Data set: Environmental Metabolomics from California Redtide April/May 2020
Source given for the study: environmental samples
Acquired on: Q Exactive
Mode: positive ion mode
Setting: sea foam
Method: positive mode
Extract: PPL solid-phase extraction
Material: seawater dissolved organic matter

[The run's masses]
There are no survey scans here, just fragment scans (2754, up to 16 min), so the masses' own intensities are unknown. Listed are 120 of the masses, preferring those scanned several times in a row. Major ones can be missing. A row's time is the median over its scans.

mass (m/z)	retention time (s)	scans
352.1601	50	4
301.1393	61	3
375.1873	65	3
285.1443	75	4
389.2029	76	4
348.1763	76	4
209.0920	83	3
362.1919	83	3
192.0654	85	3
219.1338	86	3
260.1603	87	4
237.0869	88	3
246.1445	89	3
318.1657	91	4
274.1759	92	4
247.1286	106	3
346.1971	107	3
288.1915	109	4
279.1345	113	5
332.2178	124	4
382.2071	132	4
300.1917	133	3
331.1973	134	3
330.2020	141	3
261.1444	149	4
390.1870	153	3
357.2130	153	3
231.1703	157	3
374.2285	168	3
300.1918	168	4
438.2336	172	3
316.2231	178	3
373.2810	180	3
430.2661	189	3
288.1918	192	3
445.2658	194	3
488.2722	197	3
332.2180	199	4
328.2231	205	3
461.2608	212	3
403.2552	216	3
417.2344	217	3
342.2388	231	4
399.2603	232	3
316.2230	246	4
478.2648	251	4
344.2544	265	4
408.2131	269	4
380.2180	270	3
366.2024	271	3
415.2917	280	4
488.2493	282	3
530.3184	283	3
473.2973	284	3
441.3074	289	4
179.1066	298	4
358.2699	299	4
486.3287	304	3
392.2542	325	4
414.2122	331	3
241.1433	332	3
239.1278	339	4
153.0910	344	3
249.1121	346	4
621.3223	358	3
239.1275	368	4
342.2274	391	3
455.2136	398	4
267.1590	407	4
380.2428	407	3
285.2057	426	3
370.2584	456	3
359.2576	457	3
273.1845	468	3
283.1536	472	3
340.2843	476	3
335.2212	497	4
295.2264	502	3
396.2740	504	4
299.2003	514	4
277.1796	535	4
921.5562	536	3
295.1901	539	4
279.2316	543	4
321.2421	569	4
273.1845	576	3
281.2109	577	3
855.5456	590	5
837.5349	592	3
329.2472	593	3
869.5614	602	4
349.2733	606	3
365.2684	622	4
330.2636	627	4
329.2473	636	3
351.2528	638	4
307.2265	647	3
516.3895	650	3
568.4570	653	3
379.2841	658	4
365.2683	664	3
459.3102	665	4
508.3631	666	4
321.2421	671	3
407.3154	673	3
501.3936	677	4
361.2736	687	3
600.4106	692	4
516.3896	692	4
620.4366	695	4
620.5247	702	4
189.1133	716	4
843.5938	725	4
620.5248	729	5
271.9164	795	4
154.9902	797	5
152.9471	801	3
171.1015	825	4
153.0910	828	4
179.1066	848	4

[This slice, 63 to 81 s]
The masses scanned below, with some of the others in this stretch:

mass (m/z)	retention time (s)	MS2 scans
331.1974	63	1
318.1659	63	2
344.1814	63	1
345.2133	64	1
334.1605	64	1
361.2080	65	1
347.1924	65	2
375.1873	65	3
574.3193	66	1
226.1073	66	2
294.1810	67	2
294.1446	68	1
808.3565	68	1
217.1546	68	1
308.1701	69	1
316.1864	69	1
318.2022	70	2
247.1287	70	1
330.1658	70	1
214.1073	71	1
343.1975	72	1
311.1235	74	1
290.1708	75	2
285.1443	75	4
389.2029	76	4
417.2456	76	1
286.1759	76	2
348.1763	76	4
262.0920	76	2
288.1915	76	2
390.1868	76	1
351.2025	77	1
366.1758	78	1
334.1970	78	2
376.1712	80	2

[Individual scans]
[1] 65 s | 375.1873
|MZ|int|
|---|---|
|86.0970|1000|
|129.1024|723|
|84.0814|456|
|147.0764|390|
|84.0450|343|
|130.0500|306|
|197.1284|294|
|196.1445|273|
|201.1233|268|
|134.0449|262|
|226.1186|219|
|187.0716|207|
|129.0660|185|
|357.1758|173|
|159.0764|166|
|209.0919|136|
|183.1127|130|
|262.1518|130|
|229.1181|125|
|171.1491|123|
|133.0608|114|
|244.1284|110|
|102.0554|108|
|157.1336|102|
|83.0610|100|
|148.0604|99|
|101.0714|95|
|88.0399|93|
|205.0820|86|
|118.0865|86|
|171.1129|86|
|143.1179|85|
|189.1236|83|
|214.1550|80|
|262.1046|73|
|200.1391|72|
[M+H]+ of C15H26N4O7; a weak lead is Ile-Asp-Gln, CCC(C)C(N)C(=O)NC(CC(=O)O)C(=O)NC(CCC(N)=O)C(=O)O or something close to it. (p = 0.50).
Annotated peaks:
262.1046 = C9H16N3O6+
229.1181 = C10H17N2O4+
226.1186 = C10H16N3O3+
214.1550 = C10H20N3O2+
209.0919 = C10H13N2O3+
205.0820 = C7H13N2O5+
201.1233 = C9H17N2O3+
200.1391 = C9H18N3O2+
197.1284 = C10H17N2O2+
196.1445 = C10H18N3O+
189.1236 = C8H17N2O3+
187.0716 = C7H11N2O4+
183.1127 = C9H15N2O2+
171.1491 = C9H19N2O+
171.1129 = C8H15N2O2+
159.0764 = C6H11N2O3+
157.1336 = C8H17N2O+
148.0604 = C5H10NO4+
147.0764 = C5H11N2O3+
143.1179 = C7H15N2O+
134.0449 = C4H8NO4+
133.0608 = C4H9N2O3+
130.0500 = C5H8NO3+
129.1024 = C6H13N2O+
129.0660 = C5H9N2O2+
118.0865 = C5H12NO2+
102.0554 = C4H8NO2+
101.0714 = C4H9N2O+
88.0399 = C3H6NO2+
86.0970 = C5H12N+
84.0814 = C5H10N+
84.0450 = C4H6NO+
83.0610 = C4H7N2+

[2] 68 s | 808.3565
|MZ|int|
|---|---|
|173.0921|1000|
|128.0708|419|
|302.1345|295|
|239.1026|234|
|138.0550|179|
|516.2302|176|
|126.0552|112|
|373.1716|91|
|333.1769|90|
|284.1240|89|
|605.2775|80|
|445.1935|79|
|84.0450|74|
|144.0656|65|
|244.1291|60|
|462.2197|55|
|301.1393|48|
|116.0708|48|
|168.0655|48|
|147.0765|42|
[M+H]+ of C32H53N7O17; a weak lead is CC(=O)NC1C(O)OC(CO)C(O)C1OC(C)C(=O)NC(C)C(=O)NC(CCC(=O)NC(CCCC(N)C(=O)O)C(=O)NC(C)C(=O)NC(C)C(=O)O)C(=O)O or something close to it. (p = 0.62).
Annotated peaks:
333.1769 = C13H25N4O6+
302.1345 = C12H20N3O6+
301.1393 = C13H21N2O6+
284.1240 = C12H18N3O5+
244.1291 = C10H18N3O4+
239.1026 = C11H15N2O4+
173.0921 = C7H13N2O3+
168.0655 = C8H10NO3+
147.0765 = C5H11N2O3+
144.0656 = C6H10NO3+
138.0550 = C7H8NO2+
128.0708 = C6H10NO2+
126.0552 = C6H8NO2+
116.0708 = C5H10NO2+
84.0450 = C4H6NO+

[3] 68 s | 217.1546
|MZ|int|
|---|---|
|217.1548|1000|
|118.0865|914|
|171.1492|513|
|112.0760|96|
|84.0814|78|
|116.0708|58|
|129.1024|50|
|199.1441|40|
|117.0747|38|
Ion C10H21N2O3+, likely [M+H]+ of C10H20N2O3; structure open. (p = 0.97). Likely class: Carboxylic acids and derivatives.
Annotated peaks:
217.1548 = precursor
199.1441 = C10H19N2O2+
171.1492 = C9H19N2O+
129.1024 = C6H13N2O+
118.0865 = C5H12NO2+
116.0708 = C5H10NO2+
112.0760 = C6H10NO+
84.0814 = C5H10N+

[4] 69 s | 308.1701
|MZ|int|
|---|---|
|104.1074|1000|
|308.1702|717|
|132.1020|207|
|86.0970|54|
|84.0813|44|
Formula candidates: C13H26NO7+, score 0.90. Low-mass fragments fit 132.1020 C6H14NO2+, 104.1074 C5H14NO+, 86.0970 C5H12N+. Possible markers: 104.1074 (choline).

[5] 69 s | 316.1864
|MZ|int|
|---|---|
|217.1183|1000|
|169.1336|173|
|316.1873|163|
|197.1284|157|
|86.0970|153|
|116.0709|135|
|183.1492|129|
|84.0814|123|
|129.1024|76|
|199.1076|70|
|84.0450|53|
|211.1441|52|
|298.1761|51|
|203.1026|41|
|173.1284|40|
Ion C14H26N3O5+, likely [M+H]+ of C14H25N3O5; structure open. (p = 1.00).
Annotated peaks:
316.1873 = precursor
298.1761 = C14H24N3O4+
217.1183 = C9H17N2O4+
211.1441 = C11H19N2O2+
203.1026 = C8H15N2O4+
199.1076 = C9H15N2O3+
197.1284 = C10H17N2O2+
183.1492 = C10H19N2O+
173.1284 = C8H17N2O2+
169.1336 = C9H17N2O+
129.1024 = C6H13N2O+
116.0709 = C5H10NO2+
86.0970 = C5H12N+
84.0814 = C5H10N+
84.0450 = C4H6NO+

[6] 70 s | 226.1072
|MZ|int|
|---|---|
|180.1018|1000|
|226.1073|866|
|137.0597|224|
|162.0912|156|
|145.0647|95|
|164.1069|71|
Ion C11H16NO4+, likely [M+H]+ of C11H15NO4; structure open. (p = 0.91).
Annotated peaks:
226.1073 = precursor
180.1018 = C10H14NO2+
164.1069 = C10H14NO+
162.0912 = C10H12NO+
145.0647 = C10H9O+
137.0597 = C8H9O2+

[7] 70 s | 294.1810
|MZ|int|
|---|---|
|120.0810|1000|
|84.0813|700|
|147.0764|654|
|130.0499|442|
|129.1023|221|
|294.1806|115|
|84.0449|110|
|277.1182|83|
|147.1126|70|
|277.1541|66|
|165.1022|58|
Ion formula C15H24N3O3+; adduct and structure open. (p = 1.00).
Annotated peaks:
294.1806 = precursor
277.1541 = C15H21N2O3+
165.1022 = C9H13N2O+
147.1126 = C6H15N2O2+
147.0764 = C5H11N2O3+
130.0499 = C5H8NO3+
129.1023 = C6H13N2O+
120.0810 = C8H10N+
84.0813 = C5H10N+
84.0449 = C4H6NO+

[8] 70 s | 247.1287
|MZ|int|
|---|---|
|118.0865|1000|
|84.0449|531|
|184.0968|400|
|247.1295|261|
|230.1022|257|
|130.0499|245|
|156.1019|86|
[M+H]+ of C10H18N2O5, probably gamma-glutamylvaline, CC(C)C(NC(=O)CCC(N)C(=O)O)C(=O)O. (p = 0.72).
Annotated peaks:
247.1295 = precursor
230.1022 = C10H16NO5+
184.0968 = C9H14NO3+
156.1019 = C8H14NO2+
130.0499 = C5H8NO3+ from *C(=O)CCC(N)C(=O)O
118.0865 = C5H12NO2+ from *NC(C(=O)O)C(C)C
84.0449 = C4H6NO+
Candidates for C10H18N2O5 [M+H]+, with the chance of each:
gamma-glutamylvaline, CC(C)C(NC(=O)CCC(N)C(=O)O)C(=O)O: 72%
2-amino-5-[[(1S)-1-carboxybutyl]amino]-5-oxopentanoic acid, CCCC(NC(=O)CCC(N)C(=O)O)C(=O)O: 8%
other: 20%

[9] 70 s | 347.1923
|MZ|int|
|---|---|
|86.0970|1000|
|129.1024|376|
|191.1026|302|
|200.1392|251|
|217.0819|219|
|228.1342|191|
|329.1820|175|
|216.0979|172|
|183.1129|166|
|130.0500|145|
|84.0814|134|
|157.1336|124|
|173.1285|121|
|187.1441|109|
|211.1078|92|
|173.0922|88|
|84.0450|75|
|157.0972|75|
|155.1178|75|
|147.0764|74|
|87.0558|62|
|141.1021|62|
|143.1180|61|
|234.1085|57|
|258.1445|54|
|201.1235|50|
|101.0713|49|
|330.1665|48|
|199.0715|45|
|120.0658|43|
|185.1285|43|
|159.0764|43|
Ion C14H27N4O6+, likely [M+H]+ of C14H26N4O6; structure open. (p = 1.00).
Annotated peaks:
330.1665 = C14H24N3O6+
329.1820 = C14H25N4O5+
258.1445 = C11H20N3O4+
234.1085 = C8H16N3O5+
228.1342 = C10H18N3O3+
217.0819 = C8H13N2O5+
216.0979 = C8H14N3O4+
211.1078 = C10H15N2O3+
201.1235 = C9H17N2O3+
200.1392 = C9H18N3O2+
199.0715 = C8H11N2O4+
191.1026 = C7H15N2O4+
187.1441 = C9H19N2O2+
185.1285 = C9H17N2O2+
183.1129 = C9H15N2O2+
173.1285 = C8H17N2O2+
173.0922 = C7H13N2O3+
159.0764 = C6H11N2O3+
157.1336 = C8H17N2O+
157.0972 = C7H13N2O2+
155.1178 = C8H15N2O+
147.0764 = C5H11N2O3+
143.1180 = C7H15N2O+
141.1021 = C7H13N2O+
130.0500 = C5H8NO3+
129.1024 = C6H13N2O+
120.0658 = C4H10NO3+
101.0713 = C4H9N2O+
87.0558 = C3H7N2O+
86.0970 = C5H12N+
84.0814 = C5H10N+
84.0450 = C4H6NO+

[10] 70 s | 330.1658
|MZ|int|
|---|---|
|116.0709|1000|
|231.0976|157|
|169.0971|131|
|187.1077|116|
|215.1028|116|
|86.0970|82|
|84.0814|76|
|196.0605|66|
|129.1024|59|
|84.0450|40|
Likely Val-Asp-Pro, CC(C)C(N)C(=O)NC(CC(=O)O)C(=O)N1CCCC1C(=O)O or a close isomer (C14H23N3O6, [M+H]+). (p = 0.75).
Annotated peaks:
231.0976 = C9H15N2O5+
215.1028 = C9H15N2O4+
196.0605 = C9H10NO4+
187.1077 = C8H15N2O3+
169.0971 = C8H13N2O2+
129.1024 = C6H13N2O+
116.0709 = C5H10NO2+
86.0970 = C5H12N+
84.0814 = C5H10N+
84.0450 = C4H6NO+

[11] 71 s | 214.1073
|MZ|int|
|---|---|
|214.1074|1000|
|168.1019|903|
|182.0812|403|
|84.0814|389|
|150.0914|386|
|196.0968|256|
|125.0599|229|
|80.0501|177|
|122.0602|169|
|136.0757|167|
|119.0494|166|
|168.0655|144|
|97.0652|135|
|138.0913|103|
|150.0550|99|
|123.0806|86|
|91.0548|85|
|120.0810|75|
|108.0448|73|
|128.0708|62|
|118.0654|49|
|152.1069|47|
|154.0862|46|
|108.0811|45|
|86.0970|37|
Ion C10H16NO4+, likely [M+H]+ of C10H15NO4; structure open. (p = 0.84). Likely class: Carboxylic acids and derivatives.
Annotated peaks:
214.1074 = precursor
196.0968 = C10H14NO3+
182.0812 = C9H12NO3+
168.1019 = C9H14NO2+
168.0655 = C8H10NO3+
154.0862 = C8H12NO2+
152.1069 = C9H14NO+
150.0914 = C9H12NO+
150.0550 = C8H8NO2+
138.0913 = C8H12NO+
136.0757 = C8H10NO+
128.0708 = C6H10NO2+
125.0599 = C7H9O2+
122.0602 = C7H8NO+
120.0810 = C8H10N+
119.0494 = C8H7O+
118.0654 = C8H8N+
108.0811 = C7H10N+
108.0448 = C6H6NO+
97.0652 = C6H9O+
91.0548 = C7H7+
86.0970 = C5H12N+
84.0814 = C5H10N+
80.0501 = C5H6N+

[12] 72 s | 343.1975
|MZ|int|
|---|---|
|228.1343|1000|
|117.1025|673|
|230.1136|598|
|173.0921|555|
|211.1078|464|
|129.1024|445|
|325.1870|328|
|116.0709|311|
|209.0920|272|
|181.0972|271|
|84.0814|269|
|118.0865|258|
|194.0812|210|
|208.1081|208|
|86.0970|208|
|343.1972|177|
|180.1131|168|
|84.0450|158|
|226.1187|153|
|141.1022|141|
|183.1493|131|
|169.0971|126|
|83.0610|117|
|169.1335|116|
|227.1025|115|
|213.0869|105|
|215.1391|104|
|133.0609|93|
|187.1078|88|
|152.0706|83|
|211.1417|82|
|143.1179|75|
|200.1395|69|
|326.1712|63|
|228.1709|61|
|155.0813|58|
Ion C15H27N4O5+, likely [M+H]+ of C15H26N4O5; structure open. (p = 1.00).
Annotated peaks:
343.1972 = precursor
326.1712 = C15H24N3O5+
325.1870 = C15H25N4O4+
230.1136 = C9H16N3O4+
228.1709 = C11H22N3O2+
228.1343 = C10H18N3O3+
227.1025 = C10H15N2O4+
226.1187 = C10H16N3O3+
215.1391 = C10H19N2O3+
213.0869 = C9H13N2O4+
211.1078 = C10H15N2O3+
209.0920 = C10H13N2O3+
208.1081 = C10H14N3O2+
200.1395 = C9H18N3O2+
194.0812 = C10H12NO3+
187.1078 = C8H15N2O3+
183.1493 = C10H19N2O+
181.0972 = C9H13N2O2+
180.1131 = C9H14N3O+
173.0921 = C7H13N2O3+
169.1335 = C9H17N2O+
169.0971 = C8H13N2O2+
155.0813 = C7H11N2O2+
152.0706 = C8H10NO2+
143.1179 = C7H15N2O+
141.1022 = C7H13N2O+
133.0609 = C4H9N2O3+
129.1024 = C6H13N2O+
118.0865 = C5H12NO2+
117.1025 = C5H13N2O+
116.0709 = C5H10NO2+
86.0970 = C5H12N+
84.0814 = C5H10N+
84.0450 = C4H6NO+
83.0610 = C4H7N2+

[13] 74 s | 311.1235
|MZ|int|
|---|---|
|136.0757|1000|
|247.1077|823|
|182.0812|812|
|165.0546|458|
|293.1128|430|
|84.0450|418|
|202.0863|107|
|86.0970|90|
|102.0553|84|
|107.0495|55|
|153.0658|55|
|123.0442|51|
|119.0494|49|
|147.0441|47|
Putatively alpha-Glutamyl-Tyrosine (C14H18N2O6, [M+H]+): NC(CCC(=O)O)C(O)=NC(Cc1ccc(O)cc1)C(=O)O.
Annotated peaks:
293.1128 = C14H17N2O5+
247.1077 = C13H15N2O3+
202.0863 = C12H12NO2+
182.0812 = C9H12NO3+
165.0546 = C9H9O3+ from *C(Cc1ccc(O)cc1)C(=O)O
153.0658 = C7H9N2O2+
136.0757 = C8H10NO+ tyrosine immonium
102.0553 = C4H8NO2+ from *C(N)CCC(=O)O
84.0450 = C4H6NO+

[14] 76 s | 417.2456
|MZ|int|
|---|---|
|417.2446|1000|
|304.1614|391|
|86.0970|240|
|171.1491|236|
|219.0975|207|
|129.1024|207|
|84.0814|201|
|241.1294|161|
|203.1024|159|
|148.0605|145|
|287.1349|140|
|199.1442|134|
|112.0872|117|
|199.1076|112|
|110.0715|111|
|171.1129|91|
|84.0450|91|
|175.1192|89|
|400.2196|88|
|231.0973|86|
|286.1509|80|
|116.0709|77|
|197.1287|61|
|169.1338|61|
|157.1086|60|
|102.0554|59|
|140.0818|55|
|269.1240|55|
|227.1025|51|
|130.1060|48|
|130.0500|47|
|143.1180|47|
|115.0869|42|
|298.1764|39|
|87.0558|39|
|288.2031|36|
Ion C17H33N6O6+, likely [M+H]+ of C17H32N6O6; structure open. (p = 0.98). Likely class: Polypeptides.
Annotated peaks:
417.2446 = precursor
400.2196 = C17H30N5O6+
304.1614 = C11H22N5O5+
298.1764 = C14H24N3O4+
288.2031 = C12H26N5O3+
287.1349 = C11H19N4O5+
286.1509 = C11H20N5O4+
269.1240 = C11H17N4O4+
241.1294 = C10H17N4O3+
231.0973 = C9H15N2O5+
227.1025 = C10H15N2O4+
219.0975 = C8H15N2O5+
203.1024 = C8H15N2O4+
199.1442 = C10H19N2O2+
199.1076 = C9H15N2O3+
197.1287 = C10H17N2O2+
175.1192 = C6H15N4O2+
171.1491 = C9H19N2O+
171.1129 = C8H15N2O2+
169.1338 = C9H17N2O+
157.1086 = C6H13N4O+
148.0605 = C5H10NO4+
143.1180 = C7H15N2O+
140.0818 = C6H10N3O+
130.0500 = C5H8NO3+
129.1024 = C6H13N2O+
116.0709 = C5H10NO2+
115.0869 = C5H11N2O+
112.0872 = C5H10N3+
110.0715 = C5H8N3+
102.0554 = C4H8NO2+
87.0558 = C3H7N2O+
86.0970 = C5H12N+
84.0814 = C5H10N+
84.0450 = C4H6NO+

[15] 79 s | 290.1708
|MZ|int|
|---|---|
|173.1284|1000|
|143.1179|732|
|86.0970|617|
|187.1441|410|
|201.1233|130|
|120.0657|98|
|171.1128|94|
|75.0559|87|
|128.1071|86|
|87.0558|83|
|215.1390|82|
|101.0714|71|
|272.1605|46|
Ion C12H24N3O5+, likely [M+H]+ of C12H23N3O5; structure open. (p = 0.96).
Annotated peaks:
272.1605 = C12H22N3O4+
215.1390 = C10H19N2O3+
201.1233 = C9H17N2O3+
187.1441 = C9H19N2O2+
173.1284 = C8H17N2O2+
171.1128 = C8H15N2O2+
143.1179 = C7H15N2O+
128.1071 = C7H14NO+
120.0657 = C4H10NO3+
101.0714 = C4H9N2O+
87.0558 = C3H7N2O+
86.0970 = C5H12N+
75.0559 = C2H7N2O+
Candidates for C12H23N3O5 [M+H]+, with the chance of each:
Leu-Ser-Ala, CC(C)CC(N)C(=O)NC(CO)C(=O)NC(C)C(=O)O: 8%
Ser-Leu-Ala, CC(C)CC(NC(=O)C(N)CO)C(=O)NC(C)C(=O)O: 7%
Gly-Leu-Thr, CC(C)CC(NC(=O)CN)C(=O)NC(C(=O)O)C(C)O: 6%
other: 79%

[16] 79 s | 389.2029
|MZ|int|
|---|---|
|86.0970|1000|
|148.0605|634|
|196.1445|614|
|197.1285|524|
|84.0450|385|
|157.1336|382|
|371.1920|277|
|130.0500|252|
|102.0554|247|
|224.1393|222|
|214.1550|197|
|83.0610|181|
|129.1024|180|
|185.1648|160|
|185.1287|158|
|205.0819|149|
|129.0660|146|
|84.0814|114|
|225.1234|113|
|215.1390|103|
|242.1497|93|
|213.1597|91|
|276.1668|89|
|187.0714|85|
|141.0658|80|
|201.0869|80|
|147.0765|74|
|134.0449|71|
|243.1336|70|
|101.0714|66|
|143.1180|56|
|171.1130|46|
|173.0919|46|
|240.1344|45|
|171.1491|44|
Ion C16H29N4O7+, likely [M+H]+ of C16H28N4O7; structure open. (p = 0.97).
Annotated peaks:
371.1920 = C16H27N4O6+
243.1336 = C11H19N2O4+
242.1497 = C11H20N3O3+
240.1344 = C11H18N3O3+
225.1234 = C11H17N2O3+
224.1393 = C11H18N3O2+
215.1390 = C10H19N2O3+
214.1550 = C10H20N3O2+
213.1597 = C11H21N2O2+
205.0819 = C7H13N2O5+
201.0869 = C8H13N2O4+
197.1285 = C10H17N2O2+
196.1445 = C10H18N3O+
187.0714 = C7H11N2O4+
185.1648 = C10H21N2O+
185.1287 = C9H17N2O2+
173.0919 = C7H13N2O3+
171.1491 = C9H19N2O+
171.1130 = C8H15N2O2+
157.1336 = C8H17N2O+
148.0605 = C5H10NO4+
147.0765 = C5H11N2O3+
143.1180 = C7H15N2O+
141.0658 = C6H9N2O2+
134.0449 = C4H8NO4+
130.0500 = C5H8NO3+
129.1024 = C6H13N2O+
129.0660 = C5H9N2O2+
102.0554 = C4H8NO2+
101.0714 = C4H9N2O+
86.0970 = C5H12N+
84.0814 = C5H10N+
84.0450 = C4H6NO+
83.0610 = C4H7N2+

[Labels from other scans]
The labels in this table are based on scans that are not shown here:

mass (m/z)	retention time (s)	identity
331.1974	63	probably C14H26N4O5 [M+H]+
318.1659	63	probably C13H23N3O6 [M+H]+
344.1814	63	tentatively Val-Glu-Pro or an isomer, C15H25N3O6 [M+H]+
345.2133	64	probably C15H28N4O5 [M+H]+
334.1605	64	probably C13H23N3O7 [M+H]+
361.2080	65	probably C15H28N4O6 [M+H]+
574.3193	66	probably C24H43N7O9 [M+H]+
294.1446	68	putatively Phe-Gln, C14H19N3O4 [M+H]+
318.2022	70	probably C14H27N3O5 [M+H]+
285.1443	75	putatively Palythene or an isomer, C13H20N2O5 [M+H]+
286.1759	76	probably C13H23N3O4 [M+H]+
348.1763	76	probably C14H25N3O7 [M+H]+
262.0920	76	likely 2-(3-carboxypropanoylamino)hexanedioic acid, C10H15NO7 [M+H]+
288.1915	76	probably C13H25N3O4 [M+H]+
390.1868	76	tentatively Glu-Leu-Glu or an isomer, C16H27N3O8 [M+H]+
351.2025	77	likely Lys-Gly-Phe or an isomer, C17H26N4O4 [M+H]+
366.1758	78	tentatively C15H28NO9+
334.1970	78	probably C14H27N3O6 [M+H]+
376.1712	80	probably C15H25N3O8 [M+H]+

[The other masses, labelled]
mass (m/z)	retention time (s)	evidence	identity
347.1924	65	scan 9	probably C14H26N4O6 [M+H]+
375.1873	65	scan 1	tentatively Ile-Asp-Gln or an isomer, C15H26N4O7 [M+H]+
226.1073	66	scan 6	probably C11H15NO4 [M+H]+
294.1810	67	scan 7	C15H24N3O3+
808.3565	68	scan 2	tentatively CC(=O)NC1C(O)OC(CO)C(O)C1OC(C)C(=O)NC(C)C(=O)NC(CCC(=O)NC(CCCC(N)C(=O)O)C(=O)NC(C)C(=O)NC(C)C(=O)O)C(=O)O or an isomer, C32H53N7O17 [M+H]+
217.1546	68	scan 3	probably C10H20N2O3 [M+H]+
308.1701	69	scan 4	unknown
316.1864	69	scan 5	probably C14H25N3O5 [M+H]+
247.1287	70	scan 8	likely gamma-glutamylvaline, C10H18N2O5 [M+H]+
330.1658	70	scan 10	likely Val-Asp-Pro or an isomer, C14H23N3O6 [M+H]+
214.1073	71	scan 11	probably C10H15NO4 [M+H]+
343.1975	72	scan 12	probably C15H26N4O5 [M+H]+
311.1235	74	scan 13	putatively alpha-Glutamyl-Tyrosine, C14H18N2O6 [M+H]+
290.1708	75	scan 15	probably C12H23N3O5 [M+H]+
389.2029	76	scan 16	probably C16H28N4O7 [M+H]+
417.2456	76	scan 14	probably C17H32N6O6 [M+H]+